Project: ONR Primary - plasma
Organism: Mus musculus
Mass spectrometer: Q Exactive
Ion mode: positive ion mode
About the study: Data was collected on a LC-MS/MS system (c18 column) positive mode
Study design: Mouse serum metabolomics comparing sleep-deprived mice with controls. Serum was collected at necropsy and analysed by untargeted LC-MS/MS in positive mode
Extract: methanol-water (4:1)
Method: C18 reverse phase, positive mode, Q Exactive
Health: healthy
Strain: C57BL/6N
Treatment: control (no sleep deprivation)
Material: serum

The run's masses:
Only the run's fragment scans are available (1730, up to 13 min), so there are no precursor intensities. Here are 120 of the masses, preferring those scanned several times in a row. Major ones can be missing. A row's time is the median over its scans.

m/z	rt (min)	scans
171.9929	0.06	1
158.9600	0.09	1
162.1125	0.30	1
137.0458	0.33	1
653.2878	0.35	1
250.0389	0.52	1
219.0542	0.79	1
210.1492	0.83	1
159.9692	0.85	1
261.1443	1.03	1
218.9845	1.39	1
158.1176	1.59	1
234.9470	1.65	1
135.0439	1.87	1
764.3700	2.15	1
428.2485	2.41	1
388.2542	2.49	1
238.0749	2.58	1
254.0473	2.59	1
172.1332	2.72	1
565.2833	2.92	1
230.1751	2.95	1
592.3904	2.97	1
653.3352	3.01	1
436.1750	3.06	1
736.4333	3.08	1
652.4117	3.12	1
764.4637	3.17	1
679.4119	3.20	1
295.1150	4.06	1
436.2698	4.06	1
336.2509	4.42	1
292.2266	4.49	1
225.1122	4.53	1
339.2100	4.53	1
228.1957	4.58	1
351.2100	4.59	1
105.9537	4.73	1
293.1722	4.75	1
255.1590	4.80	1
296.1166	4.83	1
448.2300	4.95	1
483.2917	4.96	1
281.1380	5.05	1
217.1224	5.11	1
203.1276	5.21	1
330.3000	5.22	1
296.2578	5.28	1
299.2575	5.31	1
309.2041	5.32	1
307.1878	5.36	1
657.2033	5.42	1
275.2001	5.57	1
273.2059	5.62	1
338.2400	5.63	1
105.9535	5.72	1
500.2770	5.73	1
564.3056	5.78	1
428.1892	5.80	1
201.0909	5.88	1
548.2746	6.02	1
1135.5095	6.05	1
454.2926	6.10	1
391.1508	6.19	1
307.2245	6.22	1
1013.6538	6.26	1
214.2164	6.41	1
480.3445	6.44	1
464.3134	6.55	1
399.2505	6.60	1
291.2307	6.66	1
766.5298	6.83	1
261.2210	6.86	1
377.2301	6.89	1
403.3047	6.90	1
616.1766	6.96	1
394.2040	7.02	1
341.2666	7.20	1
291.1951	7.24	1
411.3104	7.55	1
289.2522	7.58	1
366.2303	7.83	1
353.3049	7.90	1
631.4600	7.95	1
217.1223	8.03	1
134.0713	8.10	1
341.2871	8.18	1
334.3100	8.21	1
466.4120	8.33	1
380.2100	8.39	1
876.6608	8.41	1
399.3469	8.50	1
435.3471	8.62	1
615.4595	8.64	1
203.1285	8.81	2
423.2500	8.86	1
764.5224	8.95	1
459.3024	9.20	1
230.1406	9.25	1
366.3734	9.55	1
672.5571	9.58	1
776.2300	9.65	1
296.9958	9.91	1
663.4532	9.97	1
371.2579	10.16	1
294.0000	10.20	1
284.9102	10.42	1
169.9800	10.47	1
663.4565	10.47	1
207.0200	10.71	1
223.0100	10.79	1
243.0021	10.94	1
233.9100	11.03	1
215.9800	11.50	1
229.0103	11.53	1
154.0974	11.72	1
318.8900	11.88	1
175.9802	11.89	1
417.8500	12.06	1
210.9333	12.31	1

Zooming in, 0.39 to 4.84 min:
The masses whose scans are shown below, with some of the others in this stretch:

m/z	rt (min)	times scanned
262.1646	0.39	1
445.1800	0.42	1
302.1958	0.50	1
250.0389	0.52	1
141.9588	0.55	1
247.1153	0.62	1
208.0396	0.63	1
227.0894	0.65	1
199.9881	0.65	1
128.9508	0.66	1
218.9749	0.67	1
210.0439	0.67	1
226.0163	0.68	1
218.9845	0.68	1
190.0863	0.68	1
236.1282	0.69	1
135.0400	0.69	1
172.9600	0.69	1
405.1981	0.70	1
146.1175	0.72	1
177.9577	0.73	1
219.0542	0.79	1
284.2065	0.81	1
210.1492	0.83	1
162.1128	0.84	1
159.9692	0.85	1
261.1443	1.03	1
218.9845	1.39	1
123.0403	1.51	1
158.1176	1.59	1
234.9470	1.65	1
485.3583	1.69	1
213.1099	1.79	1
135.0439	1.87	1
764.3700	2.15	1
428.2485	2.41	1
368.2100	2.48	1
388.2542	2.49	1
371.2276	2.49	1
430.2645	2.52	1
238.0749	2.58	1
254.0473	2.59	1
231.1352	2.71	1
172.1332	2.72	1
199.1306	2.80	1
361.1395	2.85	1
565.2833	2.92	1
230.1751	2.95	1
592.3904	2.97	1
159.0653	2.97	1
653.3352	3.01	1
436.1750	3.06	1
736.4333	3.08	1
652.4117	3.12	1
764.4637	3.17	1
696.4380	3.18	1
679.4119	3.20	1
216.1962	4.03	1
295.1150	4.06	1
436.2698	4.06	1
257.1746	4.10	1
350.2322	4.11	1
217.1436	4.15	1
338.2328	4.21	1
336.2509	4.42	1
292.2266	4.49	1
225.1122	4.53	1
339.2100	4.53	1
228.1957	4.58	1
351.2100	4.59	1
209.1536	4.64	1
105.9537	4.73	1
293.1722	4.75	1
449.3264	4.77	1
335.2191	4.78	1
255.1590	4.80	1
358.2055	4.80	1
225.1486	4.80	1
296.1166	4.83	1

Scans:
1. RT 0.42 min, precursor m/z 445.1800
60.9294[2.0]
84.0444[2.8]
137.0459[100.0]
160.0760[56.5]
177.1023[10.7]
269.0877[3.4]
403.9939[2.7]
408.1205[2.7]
Low-mass fragments fit 137.0459 C5H5N4O+. Candidate ion formulas, none certain: C24H25N6OS+, score 0.08.

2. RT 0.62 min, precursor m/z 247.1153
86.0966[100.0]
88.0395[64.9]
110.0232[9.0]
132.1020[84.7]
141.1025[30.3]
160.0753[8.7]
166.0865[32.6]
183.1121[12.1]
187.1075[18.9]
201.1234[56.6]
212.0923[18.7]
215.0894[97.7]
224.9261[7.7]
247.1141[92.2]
Neutral losses: CH4O to 215.0894. Low-mass fragments fit 166.0865 C9H12NO2+, 141.1025 C7H13N2O+, 110.0232 C5H4NO2+, 88.0395 C3H6NO2+, 86.0966 C5H12N+. Commonly read as 86.0966 (leucine or isoleucine immonium), though other structures fit.

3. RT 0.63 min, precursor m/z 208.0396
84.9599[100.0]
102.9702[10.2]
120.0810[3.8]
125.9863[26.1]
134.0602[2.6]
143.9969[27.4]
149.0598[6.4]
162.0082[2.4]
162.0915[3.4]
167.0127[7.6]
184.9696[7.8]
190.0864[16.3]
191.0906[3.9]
Likely inorganic or metal-containing ion.

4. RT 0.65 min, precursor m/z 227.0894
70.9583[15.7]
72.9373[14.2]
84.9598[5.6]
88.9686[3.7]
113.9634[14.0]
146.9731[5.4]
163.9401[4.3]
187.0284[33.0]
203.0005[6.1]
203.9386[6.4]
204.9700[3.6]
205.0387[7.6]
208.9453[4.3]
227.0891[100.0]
Unknown.

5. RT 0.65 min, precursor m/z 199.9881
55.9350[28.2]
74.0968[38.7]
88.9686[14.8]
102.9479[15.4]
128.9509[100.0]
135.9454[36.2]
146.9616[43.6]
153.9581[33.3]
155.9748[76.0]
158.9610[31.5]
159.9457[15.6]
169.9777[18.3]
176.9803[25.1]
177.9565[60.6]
Likely inorganic or metal-containing ion.

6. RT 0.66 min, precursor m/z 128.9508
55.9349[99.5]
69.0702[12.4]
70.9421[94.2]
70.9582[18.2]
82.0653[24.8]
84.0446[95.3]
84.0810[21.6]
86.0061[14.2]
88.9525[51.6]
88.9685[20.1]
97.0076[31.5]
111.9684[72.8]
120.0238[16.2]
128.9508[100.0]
Likely inorganic or metal-containing ion.

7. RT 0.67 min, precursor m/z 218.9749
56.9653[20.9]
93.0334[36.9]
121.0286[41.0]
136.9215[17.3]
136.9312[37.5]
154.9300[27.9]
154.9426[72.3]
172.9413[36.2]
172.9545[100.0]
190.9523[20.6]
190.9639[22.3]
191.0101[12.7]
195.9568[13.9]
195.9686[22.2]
Likely inorganic or metal-containing ion.

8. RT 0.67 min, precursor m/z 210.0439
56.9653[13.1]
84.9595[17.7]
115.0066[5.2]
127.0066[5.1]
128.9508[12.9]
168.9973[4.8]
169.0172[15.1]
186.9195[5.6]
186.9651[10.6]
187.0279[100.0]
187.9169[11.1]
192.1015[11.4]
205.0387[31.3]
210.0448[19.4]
Probably not a sample metabolite as such: calcium adduct ion, CaC8H12NO3+.

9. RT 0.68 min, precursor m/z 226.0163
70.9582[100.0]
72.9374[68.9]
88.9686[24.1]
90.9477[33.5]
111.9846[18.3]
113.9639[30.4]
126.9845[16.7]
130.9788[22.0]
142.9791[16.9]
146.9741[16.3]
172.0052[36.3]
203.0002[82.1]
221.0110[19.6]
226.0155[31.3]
Likely inorganic or metal-containing ion.

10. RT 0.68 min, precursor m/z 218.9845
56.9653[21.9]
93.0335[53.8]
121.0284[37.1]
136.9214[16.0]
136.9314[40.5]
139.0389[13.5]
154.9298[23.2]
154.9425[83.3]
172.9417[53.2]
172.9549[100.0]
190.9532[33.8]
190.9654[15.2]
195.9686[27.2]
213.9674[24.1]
Likely inorganic or metal-containing ion.

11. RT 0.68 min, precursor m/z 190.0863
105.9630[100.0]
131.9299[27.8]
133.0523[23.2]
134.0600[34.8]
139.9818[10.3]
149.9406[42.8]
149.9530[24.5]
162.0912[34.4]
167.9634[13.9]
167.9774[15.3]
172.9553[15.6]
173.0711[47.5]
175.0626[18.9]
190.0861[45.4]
Tentative composition C11H12NO2+. Much of the strong signal is not assigned to this ion.

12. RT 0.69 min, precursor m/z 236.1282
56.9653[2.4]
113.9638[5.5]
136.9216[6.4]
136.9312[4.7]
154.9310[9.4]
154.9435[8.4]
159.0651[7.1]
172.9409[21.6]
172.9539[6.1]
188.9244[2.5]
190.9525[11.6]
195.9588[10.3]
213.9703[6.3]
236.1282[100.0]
Likely inorganic or metal-containing ion.

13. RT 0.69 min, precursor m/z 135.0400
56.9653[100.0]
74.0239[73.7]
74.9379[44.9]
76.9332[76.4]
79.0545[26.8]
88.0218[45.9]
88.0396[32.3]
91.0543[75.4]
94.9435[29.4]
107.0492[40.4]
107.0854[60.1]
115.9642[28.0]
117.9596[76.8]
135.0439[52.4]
Low-mass fragments fit 88.0396 C3H6NO2+, 79.0545 C6H7+, 74.0239 C2H4NO2+.

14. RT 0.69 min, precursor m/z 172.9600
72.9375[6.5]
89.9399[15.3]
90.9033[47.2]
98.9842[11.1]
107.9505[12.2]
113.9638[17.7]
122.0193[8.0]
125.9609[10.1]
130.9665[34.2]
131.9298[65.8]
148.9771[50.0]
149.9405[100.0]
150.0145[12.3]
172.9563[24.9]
Likely inorganic or metal-containing ion.

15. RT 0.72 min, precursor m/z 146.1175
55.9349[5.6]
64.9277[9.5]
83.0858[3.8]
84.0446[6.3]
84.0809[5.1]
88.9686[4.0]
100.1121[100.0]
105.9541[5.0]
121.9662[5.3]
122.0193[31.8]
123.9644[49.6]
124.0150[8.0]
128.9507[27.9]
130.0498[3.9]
The ion is C7H16NO2+. Much of the strong signal is not assigned to this ion.

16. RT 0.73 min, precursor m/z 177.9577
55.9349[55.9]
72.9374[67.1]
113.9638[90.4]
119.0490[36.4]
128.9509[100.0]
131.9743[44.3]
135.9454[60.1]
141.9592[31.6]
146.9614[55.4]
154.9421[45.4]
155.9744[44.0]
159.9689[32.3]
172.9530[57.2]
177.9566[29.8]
Likely inorganic or metal-containing ion.

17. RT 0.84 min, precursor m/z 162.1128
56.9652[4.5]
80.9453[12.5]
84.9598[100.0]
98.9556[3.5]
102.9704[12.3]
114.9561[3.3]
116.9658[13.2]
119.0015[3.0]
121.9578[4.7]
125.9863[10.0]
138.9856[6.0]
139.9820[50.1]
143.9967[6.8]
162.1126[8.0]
The ion is C7H16NO3+. Much of the strong signal is not assigned to this ion.

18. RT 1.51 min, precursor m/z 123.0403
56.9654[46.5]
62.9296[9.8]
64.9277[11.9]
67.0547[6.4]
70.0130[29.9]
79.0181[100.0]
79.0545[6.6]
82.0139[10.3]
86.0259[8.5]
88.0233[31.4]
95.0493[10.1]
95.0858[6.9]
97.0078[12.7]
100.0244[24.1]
Low-mass fragments fit 67.0547 C5H7+.

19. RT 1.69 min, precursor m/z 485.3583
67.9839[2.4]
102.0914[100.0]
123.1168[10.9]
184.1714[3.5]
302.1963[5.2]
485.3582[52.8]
[M+H]+ of C26H48N2O6; best candidate, uncertain: CC1(C)CC(OC(=O)CCC(=O)OC2CC(C)(C)N(CCO)C(C)(C)C2)CC(C)(C)N1CCO. Class: Piperidines.
Chance of each structure for C26H48N2O6 [M+H]+:
  CC1(C)CC(OC(=O)CCC(=O)OC2CC(C)(C)N(CCO)C(C)(C)C2)CC(C)(C)N1CCO: 55%
  CCON1C(C)(C)CC(OC(=O)CCC(=O)OC2CC(C)(C)N(OCC)C(C)(C)C2)CC1(C)C: 4%
  something else: 41%
Peak formulas, by exact mass:
  485.3582 C26H49N2O6+ (precursor)
  302.1963 C15H28NO5+
  123.1168 C9H15+
  102.0914 C5H12NO+

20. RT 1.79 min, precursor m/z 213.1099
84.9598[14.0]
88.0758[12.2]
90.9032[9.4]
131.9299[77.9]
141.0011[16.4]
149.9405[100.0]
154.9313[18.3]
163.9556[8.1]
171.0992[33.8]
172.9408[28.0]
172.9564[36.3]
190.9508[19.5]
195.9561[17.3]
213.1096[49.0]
Tentative composition C9H18NaO4+. The call may need more than this one scan. Much of the strong signal is not assigned to this ion.

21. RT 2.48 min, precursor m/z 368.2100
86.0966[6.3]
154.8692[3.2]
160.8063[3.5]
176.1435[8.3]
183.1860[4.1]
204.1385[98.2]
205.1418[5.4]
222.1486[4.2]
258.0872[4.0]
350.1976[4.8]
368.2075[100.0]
Low-mass fragments fit 86.0966 C5H12N+. Candidate ion formulas, none certain: C19H31ClN3O2+, score 0.40; C16H34NO6S+, score 0.31.

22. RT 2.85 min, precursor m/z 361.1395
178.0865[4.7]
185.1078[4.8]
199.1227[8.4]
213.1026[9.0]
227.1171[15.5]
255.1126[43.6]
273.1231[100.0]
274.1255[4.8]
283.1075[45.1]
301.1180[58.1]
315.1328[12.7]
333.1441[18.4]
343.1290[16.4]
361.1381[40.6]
Ion C18H21N2O6+, likely [M+H]+ of C18H20N2O6; structure open.
Chance of each structure for C18H20N2O6 [M+H]+:
  CC1=C(CCC(=O)O)C(=Cc2[nH]c(C=O)c(C)c2CCC(=O)O)NC1=O (in silico): 9%
  Cc1c(-c2[nH]c(C=O)c(CCC(=O)O)c2C)[nH]c(C=O)c1CCC(=O)O (in silico): 3%
  Cc1c(C=O)[nH]c(-c2[nH]c(C=O)c(C)c2CCC(=O)O)c1CCC(=O)O (in silico): 3%
  something else: 85%
Peak formulas, by exact mass:
  361.1381 C18H21N2O6+ (precursor)
  343.1290 C18H19N2O5+ loss of H2O
  333.1441 C17H21N2O5+ loss of CO
  301.1180 C16H17N2O4+ loss of C2H4O2
  283.1075 C16H15N2O3+ loss of C2H6O3
  273.1231 C15H17N2O3+ loss of C3H4O3
  255.1126 C15H15N2O2+
  227.1171 C14H15N2O+
  213.1026 C13H13N2O+
  199.1227 C13H15N2+
  185.1078 C12H13N2+
  178.0865 C10H12NO2+

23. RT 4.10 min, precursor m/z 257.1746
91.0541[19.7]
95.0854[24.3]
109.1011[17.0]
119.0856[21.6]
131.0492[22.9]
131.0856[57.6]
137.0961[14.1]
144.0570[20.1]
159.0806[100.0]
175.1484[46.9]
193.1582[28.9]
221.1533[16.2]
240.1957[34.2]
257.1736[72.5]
The ion is C14H25O4+.
Peak formulas, by exact mass:
  257.1736 C14H25O4+ (precursor)
  221.1533 C14H21O2+ loss of 2 H2O
  193.1582 C13H21O+ loss of CH2O2 + H2O
  175.1484 C13H19+
  159.0806 C11H11O+
  137.0961 C9H13O+
  131.0856 C10H11+
  131.0492 C9H7O+
  119.0856 C9H11+
  109.1011 C8H13+
  95.0854 C7H11+
  91.0541 C7H7+

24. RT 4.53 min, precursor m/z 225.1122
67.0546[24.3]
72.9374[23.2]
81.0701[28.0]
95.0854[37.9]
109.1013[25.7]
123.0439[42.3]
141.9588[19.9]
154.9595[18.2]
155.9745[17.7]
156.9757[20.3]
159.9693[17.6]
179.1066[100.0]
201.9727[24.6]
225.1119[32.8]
Ion C12H17O4+, likely [M+H]+ of C12H16O4; structure open.
Chance of each structure for C12H16O4 [M+H]+:
  Olivetolcarboxylic acid, CCCCCc1cc(O)cc(O)c1C(=O)O: 12%
  2-hydroxy-5-butoxyphenylacetic acid, CCCCOc1ccc(O)c(CC(=O)O)c1: 9%
  something else: 79%
Peak formulas, by exact mass:
  225.1119 C12H17O4+ (precursor)
  179.1066 C11H15O2+ loss of CH2O2
  123.0439 C7H7O2+
  109.1013 C8H13+
  95.0854 C7H11+
  81.0701 C6H9+
  67.0546 C5H7+

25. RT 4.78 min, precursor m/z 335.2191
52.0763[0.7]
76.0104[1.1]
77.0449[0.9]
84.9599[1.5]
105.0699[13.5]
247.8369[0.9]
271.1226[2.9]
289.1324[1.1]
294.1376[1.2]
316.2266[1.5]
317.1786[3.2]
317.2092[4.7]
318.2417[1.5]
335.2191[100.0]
The ion is C18H32NaO4+. This ion alone may not settle the call.
Peak formulas, by exact mass:
  335.2191 C18H32NaO4+ (precursor)
  317.2092 C18H30NaO3+ loss of H2O
  105.0699 C8H9+

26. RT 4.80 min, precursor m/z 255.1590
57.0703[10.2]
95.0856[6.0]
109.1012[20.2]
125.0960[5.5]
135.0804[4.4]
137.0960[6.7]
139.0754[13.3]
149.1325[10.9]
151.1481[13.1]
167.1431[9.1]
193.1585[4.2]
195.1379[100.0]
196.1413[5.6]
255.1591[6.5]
The ion is C14H23O4+.
Peak formulas, by exact mass:
  255.1591 C14H23O4+ (precursor)
  195.1379 C12H19O2+ loss of C2H4O2
  193.1585 C13H21O+ loss of CH2O3
  167.1431 C11H19O+ loss of C3H4O3
  151.1481 C11H19+
  149.1325 C11H17+
  139.0754 C8H11O2+
  137.0960 C9H13O+
  135.0804 C9H11O+
  125.0960 C8H13O+
  109.1012 C8H13+
  95.0856 C7H11+
  57.0703 C4H9+

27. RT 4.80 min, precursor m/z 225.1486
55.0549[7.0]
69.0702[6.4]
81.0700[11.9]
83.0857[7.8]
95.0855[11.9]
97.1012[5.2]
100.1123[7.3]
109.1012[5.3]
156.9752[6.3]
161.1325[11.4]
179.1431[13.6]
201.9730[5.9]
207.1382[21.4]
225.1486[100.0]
The ion is C13H21O3+.
Peak formulas, by exact mass:
  225.1486 C13H21O3+ (precursor)
  207.1382 C13H19O2+ loss of H2O
  179.1431 C12H19O+ loss of CH2O2
  161.1325 C12H17+ loss of CH2O2 + H2O
  109.1012 C8H13+
  97.1012 C7H13+
  95.0855 C7H11+
  83.0857 C6H11+
  81.0700 C6H9+
  69.0702 C5H9+
  55.0549 C4H7+

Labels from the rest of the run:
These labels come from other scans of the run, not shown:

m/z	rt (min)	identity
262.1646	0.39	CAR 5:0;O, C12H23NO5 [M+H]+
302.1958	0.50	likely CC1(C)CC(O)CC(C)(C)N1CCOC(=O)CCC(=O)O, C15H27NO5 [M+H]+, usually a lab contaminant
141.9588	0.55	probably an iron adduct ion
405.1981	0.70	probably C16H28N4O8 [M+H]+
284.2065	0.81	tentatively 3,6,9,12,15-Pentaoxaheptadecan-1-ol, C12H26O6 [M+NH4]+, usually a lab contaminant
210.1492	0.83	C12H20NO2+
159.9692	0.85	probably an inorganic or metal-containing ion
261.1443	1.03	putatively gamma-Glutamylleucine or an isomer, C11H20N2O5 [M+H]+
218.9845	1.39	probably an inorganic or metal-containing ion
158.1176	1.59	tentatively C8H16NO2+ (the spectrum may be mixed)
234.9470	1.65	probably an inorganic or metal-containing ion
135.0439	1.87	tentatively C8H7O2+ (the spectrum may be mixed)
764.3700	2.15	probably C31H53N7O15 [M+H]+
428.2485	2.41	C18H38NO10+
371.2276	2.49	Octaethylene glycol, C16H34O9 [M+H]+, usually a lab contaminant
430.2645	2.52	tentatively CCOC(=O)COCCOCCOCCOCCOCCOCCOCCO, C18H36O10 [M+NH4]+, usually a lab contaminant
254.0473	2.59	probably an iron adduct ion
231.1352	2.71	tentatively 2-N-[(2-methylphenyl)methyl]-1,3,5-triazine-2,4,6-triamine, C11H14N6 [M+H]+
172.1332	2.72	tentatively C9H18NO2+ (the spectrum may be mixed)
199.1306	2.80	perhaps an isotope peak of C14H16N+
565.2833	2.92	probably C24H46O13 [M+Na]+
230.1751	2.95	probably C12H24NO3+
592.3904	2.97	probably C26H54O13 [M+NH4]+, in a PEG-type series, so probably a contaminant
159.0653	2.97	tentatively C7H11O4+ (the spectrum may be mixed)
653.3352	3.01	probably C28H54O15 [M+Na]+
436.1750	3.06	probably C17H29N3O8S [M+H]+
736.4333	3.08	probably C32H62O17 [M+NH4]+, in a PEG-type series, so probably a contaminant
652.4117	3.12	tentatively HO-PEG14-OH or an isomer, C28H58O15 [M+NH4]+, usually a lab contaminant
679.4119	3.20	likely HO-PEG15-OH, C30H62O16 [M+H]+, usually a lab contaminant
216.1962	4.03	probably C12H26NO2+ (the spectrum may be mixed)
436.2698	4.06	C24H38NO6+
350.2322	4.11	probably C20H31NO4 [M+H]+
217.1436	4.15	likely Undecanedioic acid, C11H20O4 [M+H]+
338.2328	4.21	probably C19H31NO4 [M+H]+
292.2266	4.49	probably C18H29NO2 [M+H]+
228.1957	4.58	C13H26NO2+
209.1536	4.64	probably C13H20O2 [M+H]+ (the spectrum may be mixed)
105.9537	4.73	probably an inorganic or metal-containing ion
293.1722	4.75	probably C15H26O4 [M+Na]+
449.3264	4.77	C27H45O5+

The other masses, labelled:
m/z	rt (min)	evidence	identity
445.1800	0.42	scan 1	unassigned
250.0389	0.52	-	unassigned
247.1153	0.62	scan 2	unassigned
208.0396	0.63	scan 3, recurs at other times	probably an inorganic or metal-containing ion (perhaps background, or a peak's tail)
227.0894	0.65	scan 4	unassigned
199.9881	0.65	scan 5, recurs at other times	probably an inorganic or metal-containing ion (perhaps background, or a peak's tail)
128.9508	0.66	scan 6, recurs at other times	probably an inorganic or metal-containing ion (perhaps background, or a peak's tail)
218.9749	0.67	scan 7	probably an inorganic or metal-containing ion
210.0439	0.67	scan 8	probably a calcium adduct ion
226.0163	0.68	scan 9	probably an inorganic or metal-containing ion
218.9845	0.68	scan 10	probably an inorganic or metal-containing ion
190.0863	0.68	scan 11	tentatively C11H12NO2+ (the spectrum may be mixed)
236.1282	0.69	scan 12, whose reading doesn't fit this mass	unassigned
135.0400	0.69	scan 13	unassigned
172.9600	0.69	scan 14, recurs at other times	probably an inorganic or metal-containing ion (perhaps background, or a peak's tail)
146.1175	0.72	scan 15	probably C7H16NO2+ (the spectrum may be mixed)
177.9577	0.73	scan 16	probably an inorganic or metal-containing ion
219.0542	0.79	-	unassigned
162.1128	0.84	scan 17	probably C7H16NO3+ (the spectrum may be mixed)
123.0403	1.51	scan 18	unassigned
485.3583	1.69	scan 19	tentatively CC1(C)CC(OC(=O)CCC(=O)OC2CC(C)(C)N(CCO)C(C)(C)C2)CC(C)(C)N1CCO, C26H48N2O6 [M+H]+, usually a lab contaminant
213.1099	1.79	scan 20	tentatively C9H18NaO4+ (the spectrum may be mixed)
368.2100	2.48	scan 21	unassigned
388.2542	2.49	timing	probably [M+NH4]+ of the molecule that gives 371.2276 (Octaethylene glycol), usually a lab contaminant
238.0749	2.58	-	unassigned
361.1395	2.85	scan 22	probably C18H20N2O6 [M+H]+
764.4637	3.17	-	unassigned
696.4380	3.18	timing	probably [M+NH4]+ of the molecule that gives 679.4119 (likely HO-PEG15-OH), usually a lab contaminant
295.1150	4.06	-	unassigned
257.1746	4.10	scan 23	C14H25O4+
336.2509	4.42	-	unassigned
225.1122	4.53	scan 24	probably C12H16O4 [M+H]+
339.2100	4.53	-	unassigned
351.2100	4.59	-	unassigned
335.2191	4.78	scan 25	probably C18H32NaO4+
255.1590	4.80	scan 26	C14H23O4+
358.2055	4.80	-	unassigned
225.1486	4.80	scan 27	C13H21O3+
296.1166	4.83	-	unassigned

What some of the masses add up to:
- At 2.49 min, 2 masses probably come from one molecule, Octaethylene glycol (C16H34O9), usually a lab contaminant: 371.2276 [M+H]+ and 388.2542 [M+NH4]+.
- At 3.20 min, 2 masses probably come from one molecule, likely HO-PEG15-OH (C30H62O16), usually a lab contaminant: 679.4119 [M+H]+ and 696.4380 [M+NH4]+.